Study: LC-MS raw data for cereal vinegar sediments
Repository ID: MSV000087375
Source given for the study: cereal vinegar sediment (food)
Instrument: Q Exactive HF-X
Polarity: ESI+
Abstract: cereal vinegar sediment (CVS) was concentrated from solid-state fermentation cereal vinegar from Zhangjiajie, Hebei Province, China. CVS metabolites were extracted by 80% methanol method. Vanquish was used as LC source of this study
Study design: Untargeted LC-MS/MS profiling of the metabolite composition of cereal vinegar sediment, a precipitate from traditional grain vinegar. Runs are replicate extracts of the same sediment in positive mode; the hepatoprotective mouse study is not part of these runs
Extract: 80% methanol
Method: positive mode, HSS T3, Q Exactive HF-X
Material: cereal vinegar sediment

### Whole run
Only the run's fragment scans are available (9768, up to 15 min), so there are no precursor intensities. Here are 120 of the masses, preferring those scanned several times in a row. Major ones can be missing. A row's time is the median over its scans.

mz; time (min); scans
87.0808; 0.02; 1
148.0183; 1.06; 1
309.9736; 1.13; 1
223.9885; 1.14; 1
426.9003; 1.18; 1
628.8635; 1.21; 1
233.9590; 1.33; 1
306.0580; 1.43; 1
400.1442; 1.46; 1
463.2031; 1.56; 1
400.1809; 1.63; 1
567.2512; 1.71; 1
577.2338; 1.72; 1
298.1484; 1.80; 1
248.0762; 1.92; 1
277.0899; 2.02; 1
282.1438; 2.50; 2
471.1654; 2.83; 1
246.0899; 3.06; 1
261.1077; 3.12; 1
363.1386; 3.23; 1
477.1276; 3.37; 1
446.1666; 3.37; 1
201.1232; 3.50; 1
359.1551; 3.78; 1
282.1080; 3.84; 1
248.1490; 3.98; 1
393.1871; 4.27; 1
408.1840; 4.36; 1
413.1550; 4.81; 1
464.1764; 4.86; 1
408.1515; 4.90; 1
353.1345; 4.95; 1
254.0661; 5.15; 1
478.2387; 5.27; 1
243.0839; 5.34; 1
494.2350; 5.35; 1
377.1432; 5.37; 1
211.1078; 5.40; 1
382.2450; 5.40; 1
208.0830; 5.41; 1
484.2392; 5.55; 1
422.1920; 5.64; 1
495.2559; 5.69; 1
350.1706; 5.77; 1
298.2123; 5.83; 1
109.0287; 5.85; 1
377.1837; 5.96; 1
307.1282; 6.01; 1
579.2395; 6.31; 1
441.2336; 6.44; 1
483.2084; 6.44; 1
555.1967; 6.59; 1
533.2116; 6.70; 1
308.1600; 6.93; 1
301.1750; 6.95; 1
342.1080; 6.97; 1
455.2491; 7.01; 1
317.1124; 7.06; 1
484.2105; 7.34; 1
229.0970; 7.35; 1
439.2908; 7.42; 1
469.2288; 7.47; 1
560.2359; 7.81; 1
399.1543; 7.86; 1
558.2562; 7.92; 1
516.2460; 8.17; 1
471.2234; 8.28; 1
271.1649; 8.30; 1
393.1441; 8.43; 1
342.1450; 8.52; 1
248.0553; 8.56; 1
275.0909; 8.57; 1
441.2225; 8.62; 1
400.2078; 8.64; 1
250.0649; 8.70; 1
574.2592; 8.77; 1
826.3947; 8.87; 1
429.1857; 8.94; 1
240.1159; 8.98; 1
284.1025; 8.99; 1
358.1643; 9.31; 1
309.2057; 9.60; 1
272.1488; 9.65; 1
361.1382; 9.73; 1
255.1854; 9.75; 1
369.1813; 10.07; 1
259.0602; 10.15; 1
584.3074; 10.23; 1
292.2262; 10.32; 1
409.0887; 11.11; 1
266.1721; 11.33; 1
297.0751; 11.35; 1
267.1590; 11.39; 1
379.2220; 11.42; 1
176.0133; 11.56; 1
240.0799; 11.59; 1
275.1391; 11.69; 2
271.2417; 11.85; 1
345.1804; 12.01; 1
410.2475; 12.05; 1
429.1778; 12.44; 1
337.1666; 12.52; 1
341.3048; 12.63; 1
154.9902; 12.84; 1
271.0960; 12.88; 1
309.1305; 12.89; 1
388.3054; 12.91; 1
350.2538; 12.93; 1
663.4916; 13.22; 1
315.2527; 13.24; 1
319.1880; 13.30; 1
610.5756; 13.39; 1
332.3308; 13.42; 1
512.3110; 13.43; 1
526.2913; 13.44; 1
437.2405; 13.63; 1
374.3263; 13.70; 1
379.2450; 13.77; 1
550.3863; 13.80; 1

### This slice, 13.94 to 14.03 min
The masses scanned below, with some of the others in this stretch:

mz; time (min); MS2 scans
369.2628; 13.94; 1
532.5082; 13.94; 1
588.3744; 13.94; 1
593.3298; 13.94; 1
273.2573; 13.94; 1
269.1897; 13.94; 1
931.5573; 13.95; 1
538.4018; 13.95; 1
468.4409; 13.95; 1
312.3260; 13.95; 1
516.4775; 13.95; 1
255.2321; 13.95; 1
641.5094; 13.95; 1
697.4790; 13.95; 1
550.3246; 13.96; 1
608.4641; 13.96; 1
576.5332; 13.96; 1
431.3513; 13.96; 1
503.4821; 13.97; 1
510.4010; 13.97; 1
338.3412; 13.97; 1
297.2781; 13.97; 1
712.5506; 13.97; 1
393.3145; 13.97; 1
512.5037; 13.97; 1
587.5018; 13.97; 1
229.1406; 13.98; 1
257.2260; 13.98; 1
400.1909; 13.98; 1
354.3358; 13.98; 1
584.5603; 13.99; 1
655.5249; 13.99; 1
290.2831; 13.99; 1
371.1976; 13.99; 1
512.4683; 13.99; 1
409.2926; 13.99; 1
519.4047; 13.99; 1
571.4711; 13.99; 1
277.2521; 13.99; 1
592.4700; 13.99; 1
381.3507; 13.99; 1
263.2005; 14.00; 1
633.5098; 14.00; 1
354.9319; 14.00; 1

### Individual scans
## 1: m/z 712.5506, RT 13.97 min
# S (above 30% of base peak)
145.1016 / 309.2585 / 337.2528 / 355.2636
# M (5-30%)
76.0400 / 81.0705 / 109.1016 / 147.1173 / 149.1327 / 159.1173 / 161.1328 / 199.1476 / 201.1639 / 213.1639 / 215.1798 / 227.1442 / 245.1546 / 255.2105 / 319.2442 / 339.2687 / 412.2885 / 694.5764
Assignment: Ion C44H74NO6+, likely [M+H]+ of C44H73NO6; structure open. Estimated probability 0.92. Likely class: Steroids and steroid derivatives.
Assigned peaks:
- 76.0400 C2H6NO2+
- 81.0705 C6H9+
- 109.1016 C8H13+
- 145.1016 C11H13+
- 147.1173 C11H15+
- 149.1327 C11H17+
- 159.1173 C12H15+
- 161.1328 C12H17+
- 201.1639 C15H21+
- 213.1639 C16H21+
- 215.1798 C16H23+
- 227.1442 C16H19O+
- 245.1546 C16H21O2+
- 309.2585 C23H33+
- 319.2442 C24H31+
- 339.2687 C24H35O+
- 355.2636 C24H35O2+
Possible structures for C44H73NO6 [M+H]+ (probability):
- CCCCCCCCC=CCCCCCCCC(=O)OC1CCC2(C)C(CCC3C2CC(=O)C2(C)C(C(C)CCC(=O)NCC(=O)O)CCC32)C1 (in silico): 19%
- not listed: 81%

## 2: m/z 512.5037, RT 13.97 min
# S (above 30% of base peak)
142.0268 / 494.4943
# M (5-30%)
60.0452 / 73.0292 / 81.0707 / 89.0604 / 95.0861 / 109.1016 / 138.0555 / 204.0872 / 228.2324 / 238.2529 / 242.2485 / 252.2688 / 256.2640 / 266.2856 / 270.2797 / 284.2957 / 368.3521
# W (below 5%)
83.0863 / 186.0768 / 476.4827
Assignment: The ion is C32H66NO3+. Estimated probability 1.00.
Assigned peaks:
- 60.0452 C2H6NO+
- 73.0292 C3H5O2+
- 81.0707 C6H9+
- 83.0863 C6H11+
- 95.0861 C7H11+
- 109.1016 C8H13+
- 228.2324 C14H30NO+
- 242.2485 C15H32NO+
- 252.2688 C17H34N+
- 256.2640 C16H34NO+
- 266.2856 C18H36N+
- 270.2797 C17H36NO+
- 284.2957 C18H38NO+
- 494.4943 C32H64NO2+ loss of H2O

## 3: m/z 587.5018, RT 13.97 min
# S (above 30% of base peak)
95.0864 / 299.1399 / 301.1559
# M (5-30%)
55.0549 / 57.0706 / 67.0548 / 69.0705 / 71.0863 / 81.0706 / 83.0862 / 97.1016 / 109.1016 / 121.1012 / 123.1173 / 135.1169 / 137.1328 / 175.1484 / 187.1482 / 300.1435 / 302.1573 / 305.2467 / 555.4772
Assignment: Neutral losses: CH4O to 555.4772. Fragments with one fitting formula: 137.1328 C10H17+, 135.1169 C10H15+, 123.1173 C9H15+, 121.1012 C9H13+, 109.1016 C8H13+, 97.1016 C7H13+, 95.0864 C7H11+, 83.0862 C6H11+, 81.0706 C6H9+, 71.0863 C5H11+, 69.0705 C5H9+, 67.0548 C5H7+, 57.0706 C4H9+, 55.0549 C4H7+. No confident formula. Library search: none.

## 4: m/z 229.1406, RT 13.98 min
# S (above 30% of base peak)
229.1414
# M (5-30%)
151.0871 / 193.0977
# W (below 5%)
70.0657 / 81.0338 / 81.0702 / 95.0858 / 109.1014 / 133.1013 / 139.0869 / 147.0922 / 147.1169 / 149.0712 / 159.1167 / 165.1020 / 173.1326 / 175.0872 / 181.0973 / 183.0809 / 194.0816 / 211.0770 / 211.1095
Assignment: No confident formula. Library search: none.

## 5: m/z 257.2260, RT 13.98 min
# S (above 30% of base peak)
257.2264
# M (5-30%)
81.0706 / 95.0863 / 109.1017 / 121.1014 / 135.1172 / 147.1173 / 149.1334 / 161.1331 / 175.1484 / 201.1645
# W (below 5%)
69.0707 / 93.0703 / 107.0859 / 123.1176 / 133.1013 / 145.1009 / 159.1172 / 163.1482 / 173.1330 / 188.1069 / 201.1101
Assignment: The ion is C19H29+. Estimated probability 1.00.
Assigned peaks:
- 69.0707 C5H9+
- 81.0706 C6H9+
- 93.0703 C7H9+
- 95.0863 C7H11+
- 107.0859 C8H11+
- 109.1017 C8H13+
- 121.1014 C9H13+
- 123.1176 C9H15+
- 133.1013 C10H13+
- 135.1172 C10H15+
- 145.1009 C11H13+
- 147.1173 C11H15+
- 149.1334 C11H17+
- 159.1172 C12H15+ loss of C7H14
- 161.1331 C12H17+ loss of C7H12
- 163.1482 C12H19+ loss of C7H10
- 173.1330 C13H17+ loss of C6H12
- 175.1484 C13H19+ loss of C6H10
- 201.1645 C15H21+ loss of C4H8
- 257.2264 C19H29+ precursor
Possible structures (probability):
- Androstane-3,17-diol, CC12CCC3C(CCC4CC(O)CCC43C)C1CCC2O as [M+H-2H2O]+: 17%
- CC12CCCC1C1CC=C3CC(O)CCC3(C)C1CC2 as [M+H-H2O]+: 9%
- CC12CCCC=C1CCC1C2CCC2(C)C(O)CCC12 as [M+H-H2O]+: 9%
- not listed: 65%

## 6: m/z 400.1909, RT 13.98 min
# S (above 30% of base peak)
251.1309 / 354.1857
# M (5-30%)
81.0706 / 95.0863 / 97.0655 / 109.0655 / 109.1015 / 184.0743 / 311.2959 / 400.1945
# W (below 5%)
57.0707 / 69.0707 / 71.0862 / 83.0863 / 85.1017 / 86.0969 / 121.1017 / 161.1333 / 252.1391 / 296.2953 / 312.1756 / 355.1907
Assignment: Candidate ion formulas, none certain: C26H26NO3+ 0.89. Top candidate: [M+H]+ of C26H25NO3. Under C26H26NO3+: fragments: 354.1857 C25H24NO+, 109.1015 C8H13+, 109.0655 C7H9O+, 97.0655 C6H9O+, 95.0863 C7H11+, 81.0706 C6H9+, 69.0707 C5H9+, 57.0707 C4H9+. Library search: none.

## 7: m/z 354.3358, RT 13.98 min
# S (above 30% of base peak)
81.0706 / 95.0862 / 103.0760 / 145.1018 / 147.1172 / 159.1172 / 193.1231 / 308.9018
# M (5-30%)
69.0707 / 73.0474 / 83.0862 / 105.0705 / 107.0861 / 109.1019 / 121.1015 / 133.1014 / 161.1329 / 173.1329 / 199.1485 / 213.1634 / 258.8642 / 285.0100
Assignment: Best ion formula, uncertain: C22H44NO2+. This scan alone may not settle the call. Estimated probability 0.62.
Assigned peaks:
- 69.0707 C5H9+
- 81.0706 C6H9+
- 83.0862 C6H11+
- 95.0862 C7H11+
- 103.0760 C5H11O2+
- 105.0705 C8H9+
- 107.0861 C8H11+
- 109.1019 C8H13+
- 121.1015 C9H13+
- 133.1014 C10H13+
- 145.1018 C11H13+
- 147.1172 C11H15+
- 159.1172 C12H15+
- 161.1329 C12H17+
- 173.1329 C13H17+

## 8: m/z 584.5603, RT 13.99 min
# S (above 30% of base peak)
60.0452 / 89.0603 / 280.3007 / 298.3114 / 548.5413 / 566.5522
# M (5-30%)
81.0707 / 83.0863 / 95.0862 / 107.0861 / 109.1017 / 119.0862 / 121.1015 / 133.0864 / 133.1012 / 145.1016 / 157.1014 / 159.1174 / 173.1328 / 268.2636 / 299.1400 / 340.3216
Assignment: Ion C36H74NO4+, likely [M+H]+ of C36H73NO4; structure open. Estimated probability 0.99.
Assigned peaks:
- 60.0452 C2H6NO+
- 81.0707 C6H9+
- 83.0863 C6H11+
- 95.0862 C7H11+
- 107.0861 C8H11+
- 109.1017 C8H13+
- 119.0862 C9H11+
- 121.1015 C9H13+
- 133.1012 C10H13+
- 145.1016 C11H13+
- 157.1014 C12H13+
- 159.1174 C12H15+
- 173.1328 C13H17+
- 280.3007 C19H38N+
- 298.3114 C19H40NO+
- 340.3216 C21H42NO2+
- 548.5413 C36H70NO2+ loss of 2 H2O
- 566.5522 C36H72NO3+ loss of H2O

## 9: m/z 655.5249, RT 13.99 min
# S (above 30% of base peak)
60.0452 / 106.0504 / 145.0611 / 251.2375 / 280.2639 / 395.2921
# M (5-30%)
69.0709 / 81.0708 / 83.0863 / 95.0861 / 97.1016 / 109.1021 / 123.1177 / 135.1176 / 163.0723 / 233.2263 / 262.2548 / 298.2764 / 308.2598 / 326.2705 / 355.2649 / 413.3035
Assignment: Ion C37H71N2O7+, likely [M+H]+ of C37H70N2O7; structure open. Estimated probability 0.99.
Assigned peaks:
- 60.0452 C2H6NO+
- 69.0709 C5H9+
- 81.0708 C6H9+
- 83.0863 C6H11+
- 95.0861 C7H11+
- 97.1016 C7H13+
- 106.0504 C3H8NO3+
- 109.1021 C8H13+
- 123.1177 C9H15+
- 135.1176 C10H15+
- 145.0611 C5H9N2O3+
- 163.0723 C5H11N2O4+
- 251.2375 C17H31O+
- 262.2548 C18H32N+
- 280.2639 C18H34NO+
- 308.2598 C19H34NO2+
- 326.2705 C19H36NO3+
- 355.2649 C24H35O2+
- 395.2921 C22H39N2O4+
- 413.3035 C22H41N2O5+

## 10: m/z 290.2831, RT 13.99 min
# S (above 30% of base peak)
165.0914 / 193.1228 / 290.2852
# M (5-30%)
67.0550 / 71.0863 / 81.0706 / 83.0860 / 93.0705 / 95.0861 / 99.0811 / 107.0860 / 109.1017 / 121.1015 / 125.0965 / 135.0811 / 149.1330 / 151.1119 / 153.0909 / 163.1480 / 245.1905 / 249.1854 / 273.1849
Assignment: Fragments with one fitting formula: 149.1330 C11H17+, 121.1015 C9H13+, 109.1017 C8H13+, 107.0860 C8H11+, 95.0861 C7H11+, 93.0705 C7H9+, 83.0860 C6H11+, 81.0706 C6H9+, 71.0863 C5H11+, 67.0550 C5H7+. No confident formula. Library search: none.

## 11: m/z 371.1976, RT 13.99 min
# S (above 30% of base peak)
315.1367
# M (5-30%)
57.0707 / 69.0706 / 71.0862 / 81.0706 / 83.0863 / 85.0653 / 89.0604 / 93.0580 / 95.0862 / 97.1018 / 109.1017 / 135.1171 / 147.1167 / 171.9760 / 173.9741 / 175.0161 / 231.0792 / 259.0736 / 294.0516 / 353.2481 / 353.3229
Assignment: Best ion formula, uncertain: C21H27N2O4+.

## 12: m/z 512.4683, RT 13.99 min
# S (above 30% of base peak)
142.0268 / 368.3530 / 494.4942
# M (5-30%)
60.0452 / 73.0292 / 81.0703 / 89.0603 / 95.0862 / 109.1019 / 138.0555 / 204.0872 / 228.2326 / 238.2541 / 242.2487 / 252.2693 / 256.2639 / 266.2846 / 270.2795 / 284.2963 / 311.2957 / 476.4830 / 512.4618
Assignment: Best ion formula, uncertain: C31H62NO4+.

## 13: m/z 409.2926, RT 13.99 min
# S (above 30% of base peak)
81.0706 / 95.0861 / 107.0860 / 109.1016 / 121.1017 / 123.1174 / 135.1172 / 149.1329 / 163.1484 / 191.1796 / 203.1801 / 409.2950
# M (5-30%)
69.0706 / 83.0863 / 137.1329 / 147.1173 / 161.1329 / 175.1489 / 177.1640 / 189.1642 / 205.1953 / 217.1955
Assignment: Fragments with one fitting formula: 163.1484 C12H19+, 161.1329 C12H17+, 149.1329 C11H17+, 147.1173 C11H15+, 137.1329 C10H17+, 135.1172 C10H15+, 123.1174 C9H15+, 121.1017 C9H13+, 109.1016 C8H13+, 107.0860 C8H11+, 95.0861 C7H11+, 83.0863 C6H11+, 81.0706 C6H9+, 69.0706 C5H9+. Candidate ion formulas, none certain: C22H42NaO5+ 0.08. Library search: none.

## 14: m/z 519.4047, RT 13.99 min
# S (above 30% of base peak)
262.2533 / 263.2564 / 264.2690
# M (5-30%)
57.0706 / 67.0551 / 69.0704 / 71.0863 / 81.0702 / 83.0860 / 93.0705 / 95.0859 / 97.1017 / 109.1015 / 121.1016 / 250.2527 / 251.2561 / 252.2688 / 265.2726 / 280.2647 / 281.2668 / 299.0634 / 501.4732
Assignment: Fragments with one fitting formula: 121.1016 C9H13+, 109.1015 C8H13+, 97.1017 C7H13+, 95.0859 C7H11+, 93.0705 C7H9+, 83.0860 C6H11+, 81.0702 C6H9+, 71.0863 C5H11+, 69.0704 C5H9+, 57.0706 C4H9+. No confident formula. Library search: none.

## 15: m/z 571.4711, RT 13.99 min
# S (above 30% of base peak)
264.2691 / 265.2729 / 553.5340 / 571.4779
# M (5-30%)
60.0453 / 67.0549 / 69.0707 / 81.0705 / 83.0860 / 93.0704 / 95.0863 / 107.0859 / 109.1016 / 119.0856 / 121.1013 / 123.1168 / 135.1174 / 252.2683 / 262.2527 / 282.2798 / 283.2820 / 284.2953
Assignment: Best ion formula, uncertain: C37H63O4+. The call may need more than this one scan. Much of the strong signal is not assigned to this ion.

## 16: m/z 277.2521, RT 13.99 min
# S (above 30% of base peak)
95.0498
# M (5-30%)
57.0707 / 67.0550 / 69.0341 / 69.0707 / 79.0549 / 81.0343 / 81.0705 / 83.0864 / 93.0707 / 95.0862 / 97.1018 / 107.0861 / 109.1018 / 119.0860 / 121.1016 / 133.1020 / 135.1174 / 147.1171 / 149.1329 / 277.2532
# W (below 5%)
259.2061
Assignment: The ion is C19H33O+. Estimated probability 0.98.
Assigned peaks:
- 57.0707 C4H9+
- 67.0550 C5H7+
- 69.0341 C4H5O+
- 69.0707 C5H9+
- 79.0549 C6H7+
- 81.0343 C5H5O+
- 81.0705 C6H9+
- 83.0864 C6H11+
- 93.0707 C7H9+
- 95.0498 C6H7O+
- 95.0862 C7H11+
- 97.1018 C7H13+
- 107.0861 C8H11+
- 109.1018 C8H13+
- 119.0860 C9H11+
- 121.1016 C9H13+
- 133.1020 C10H13+
- 135.1174 C10H15+
- 147.1171 C11H15+
- 149.1329 C11H17+
- 277.2532 C19H33O+ precursor

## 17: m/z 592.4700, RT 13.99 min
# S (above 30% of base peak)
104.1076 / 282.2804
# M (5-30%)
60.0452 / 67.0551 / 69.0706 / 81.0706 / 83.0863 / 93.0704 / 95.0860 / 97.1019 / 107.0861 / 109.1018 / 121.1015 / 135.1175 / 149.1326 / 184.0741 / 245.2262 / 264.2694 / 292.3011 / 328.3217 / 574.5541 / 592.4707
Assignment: Likely the lipid CerP 32:0;O2 (C32H66NO6P, [M+H]+). Estimated probability 0.76.
Assigned peaks:
- 60.0452 C2H6NO+
- 67.0551 C5H7+
- 69.0706 C5H9+
- 81.0706 C6H9+
- 83.0863 C6H11+
- 93.0704 C7H9+
- 95.0860 C7H11+
- 97.1019 C7H13+
- 104.1076 C5H14NO+
- 107.0861 C8H11+
- 109.1018 C8H13+
- 121.1015 C9H13+
- 135.1175 C10H15+
- 149.1326 C11H17+
- 184.0741 C5H15NO4P+
- 264.2694 C18H34N+
- 282.2804 C18H36NO+
- 292.3011 C20H38N+
- 328.3217 C20H42NO2+
- 592.4707 C32H67NO6P+ precursor

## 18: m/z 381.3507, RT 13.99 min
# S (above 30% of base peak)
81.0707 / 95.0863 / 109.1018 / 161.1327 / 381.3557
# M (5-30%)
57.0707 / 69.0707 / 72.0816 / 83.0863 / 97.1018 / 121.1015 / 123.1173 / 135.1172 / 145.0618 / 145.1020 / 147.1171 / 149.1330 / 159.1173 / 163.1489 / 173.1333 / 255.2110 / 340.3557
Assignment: Fragments with one fitting formula: 173.1333 C13H17+, 163.1489 C12H19+, 161.1327 C12H17+, 159.1173 C12H15+, 149.1330 C11H17+, 147.1171 C11H15+, 145.1020 C11H13+, 145.0618 C5H9N2O3+, 135.1172 C10H15+, 123.1173 C9H15+, 121.1015 C9H13+, 109.1018 C8H13+, 97.1018 C7H13+, 95.0863 C7H11+, 83.0863 C6H11+, 81.0707 C6H9+, 72.0816 C4H10N+. No confident formula. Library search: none.

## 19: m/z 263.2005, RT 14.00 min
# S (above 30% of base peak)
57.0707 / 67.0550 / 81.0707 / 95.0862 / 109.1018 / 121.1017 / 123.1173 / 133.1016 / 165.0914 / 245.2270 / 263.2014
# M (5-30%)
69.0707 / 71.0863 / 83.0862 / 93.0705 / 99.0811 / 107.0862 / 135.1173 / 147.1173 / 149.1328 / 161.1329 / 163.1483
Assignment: The ion is C17H27O2+. Estimated probability 1.00.
Assigned peaks:
- 57.0707 C4H9+
- 67.0550 C5H7+
- 69.0707 C5H9+
- 71.0863 C5H11+
- 81.0707 C6H9+
- 83.0862 C6H11+
- 93.0705 C7H9+
- 95.0862 C7H11+
- 99.0811 C6H11O+
- 107.0862 C8H11+
- 109.1018 C8H13+
- 121.1017 C9H13+
- 123.1173 C9H15+
- 133.1016 C10H13+
- 135.1173 C10H15+
- 147.1173 C11H15+
- 149.1328 C11H17+
- 161.1329 C12H17+
- 163.1483 C12H19+
- 165.0914 C10H13O2+ loss of C7H14
- 263.2014 C17H27O2+ precursor

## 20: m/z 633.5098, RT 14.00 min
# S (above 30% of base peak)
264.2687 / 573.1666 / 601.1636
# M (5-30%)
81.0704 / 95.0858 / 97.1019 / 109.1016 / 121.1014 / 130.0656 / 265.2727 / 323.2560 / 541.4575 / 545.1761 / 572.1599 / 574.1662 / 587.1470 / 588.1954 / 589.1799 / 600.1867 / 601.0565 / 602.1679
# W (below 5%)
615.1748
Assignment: Fragments with one fitting formula: 130.0656 C9H8N+, 121.1014 C9H13+, 109.1016 C8H13+, 97.1019 C7H13+, 95.0858 C7H11+, 81.0704 C6H9+. No confident formula. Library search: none.

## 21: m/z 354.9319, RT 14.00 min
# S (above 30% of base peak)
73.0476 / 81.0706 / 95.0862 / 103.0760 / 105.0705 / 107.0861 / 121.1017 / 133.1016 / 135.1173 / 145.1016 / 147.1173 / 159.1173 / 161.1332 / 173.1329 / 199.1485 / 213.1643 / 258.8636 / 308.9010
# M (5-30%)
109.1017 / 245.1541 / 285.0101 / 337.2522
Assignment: Fragments with one fitting formula: 147.1173 C11H15+, 145.1016 C11H13+, 135.1173 C10H15+, 133.1016 C10H13+, 121.1017 C9H13+, 109.1017 C8H13+, 107.0861 C8H11+, 105.0705 C8H9+, 103.0760 C5H11O2+, 95.0862 C7H11+, 81.0706 C6H9+. No confident formula. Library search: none.

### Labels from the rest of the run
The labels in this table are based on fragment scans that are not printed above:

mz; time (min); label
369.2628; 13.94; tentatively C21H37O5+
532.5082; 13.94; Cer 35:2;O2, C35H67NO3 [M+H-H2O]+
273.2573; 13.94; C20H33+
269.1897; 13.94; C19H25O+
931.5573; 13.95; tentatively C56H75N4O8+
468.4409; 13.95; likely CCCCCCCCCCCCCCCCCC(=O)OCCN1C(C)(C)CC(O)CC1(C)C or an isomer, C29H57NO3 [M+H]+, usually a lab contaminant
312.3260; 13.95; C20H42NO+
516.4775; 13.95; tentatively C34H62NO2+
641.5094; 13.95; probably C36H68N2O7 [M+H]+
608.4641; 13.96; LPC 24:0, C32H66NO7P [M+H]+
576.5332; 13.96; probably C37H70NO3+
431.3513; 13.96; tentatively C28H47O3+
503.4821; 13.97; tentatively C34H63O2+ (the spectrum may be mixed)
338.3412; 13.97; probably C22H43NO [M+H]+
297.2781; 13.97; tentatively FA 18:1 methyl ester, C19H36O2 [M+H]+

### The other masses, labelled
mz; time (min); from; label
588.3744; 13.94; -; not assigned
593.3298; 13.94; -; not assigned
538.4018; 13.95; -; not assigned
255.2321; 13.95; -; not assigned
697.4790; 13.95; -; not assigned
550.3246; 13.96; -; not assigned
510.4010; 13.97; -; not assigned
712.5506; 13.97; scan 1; probably C44H73NO6 [M+H]+
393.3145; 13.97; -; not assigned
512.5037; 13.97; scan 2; C32H66NO3+
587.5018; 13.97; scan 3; not assigned
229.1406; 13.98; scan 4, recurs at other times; not assigned (perhaps background, or a peak's tail)
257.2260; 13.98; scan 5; C19H29+
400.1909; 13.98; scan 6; not assigned
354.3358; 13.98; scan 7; tentatively C22H44NO2+
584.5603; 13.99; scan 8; probably C36H73NO4 [M+H]+
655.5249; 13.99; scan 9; probably C37H70N2O7 [M+H]+
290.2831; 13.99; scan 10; not assigned
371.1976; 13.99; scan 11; tentatively C21H27N2O4+
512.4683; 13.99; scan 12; tentatively C31H62NO4+
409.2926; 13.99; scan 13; not assigned
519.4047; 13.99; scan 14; not assigned
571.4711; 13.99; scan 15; tentatively C37H63O4+ (the spectrum may be mixed)
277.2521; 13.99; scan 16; C19H33O+
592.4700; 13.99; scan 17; likely CerP 32:0;O2, C32H66NO6P [M+H]+
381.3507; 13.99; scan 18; not assigned
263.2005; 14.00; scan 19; C17H27O2+
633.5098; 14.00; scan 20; not assigned
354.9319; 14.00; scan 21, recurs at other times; not assigned (perhaps background, or a peak's tail)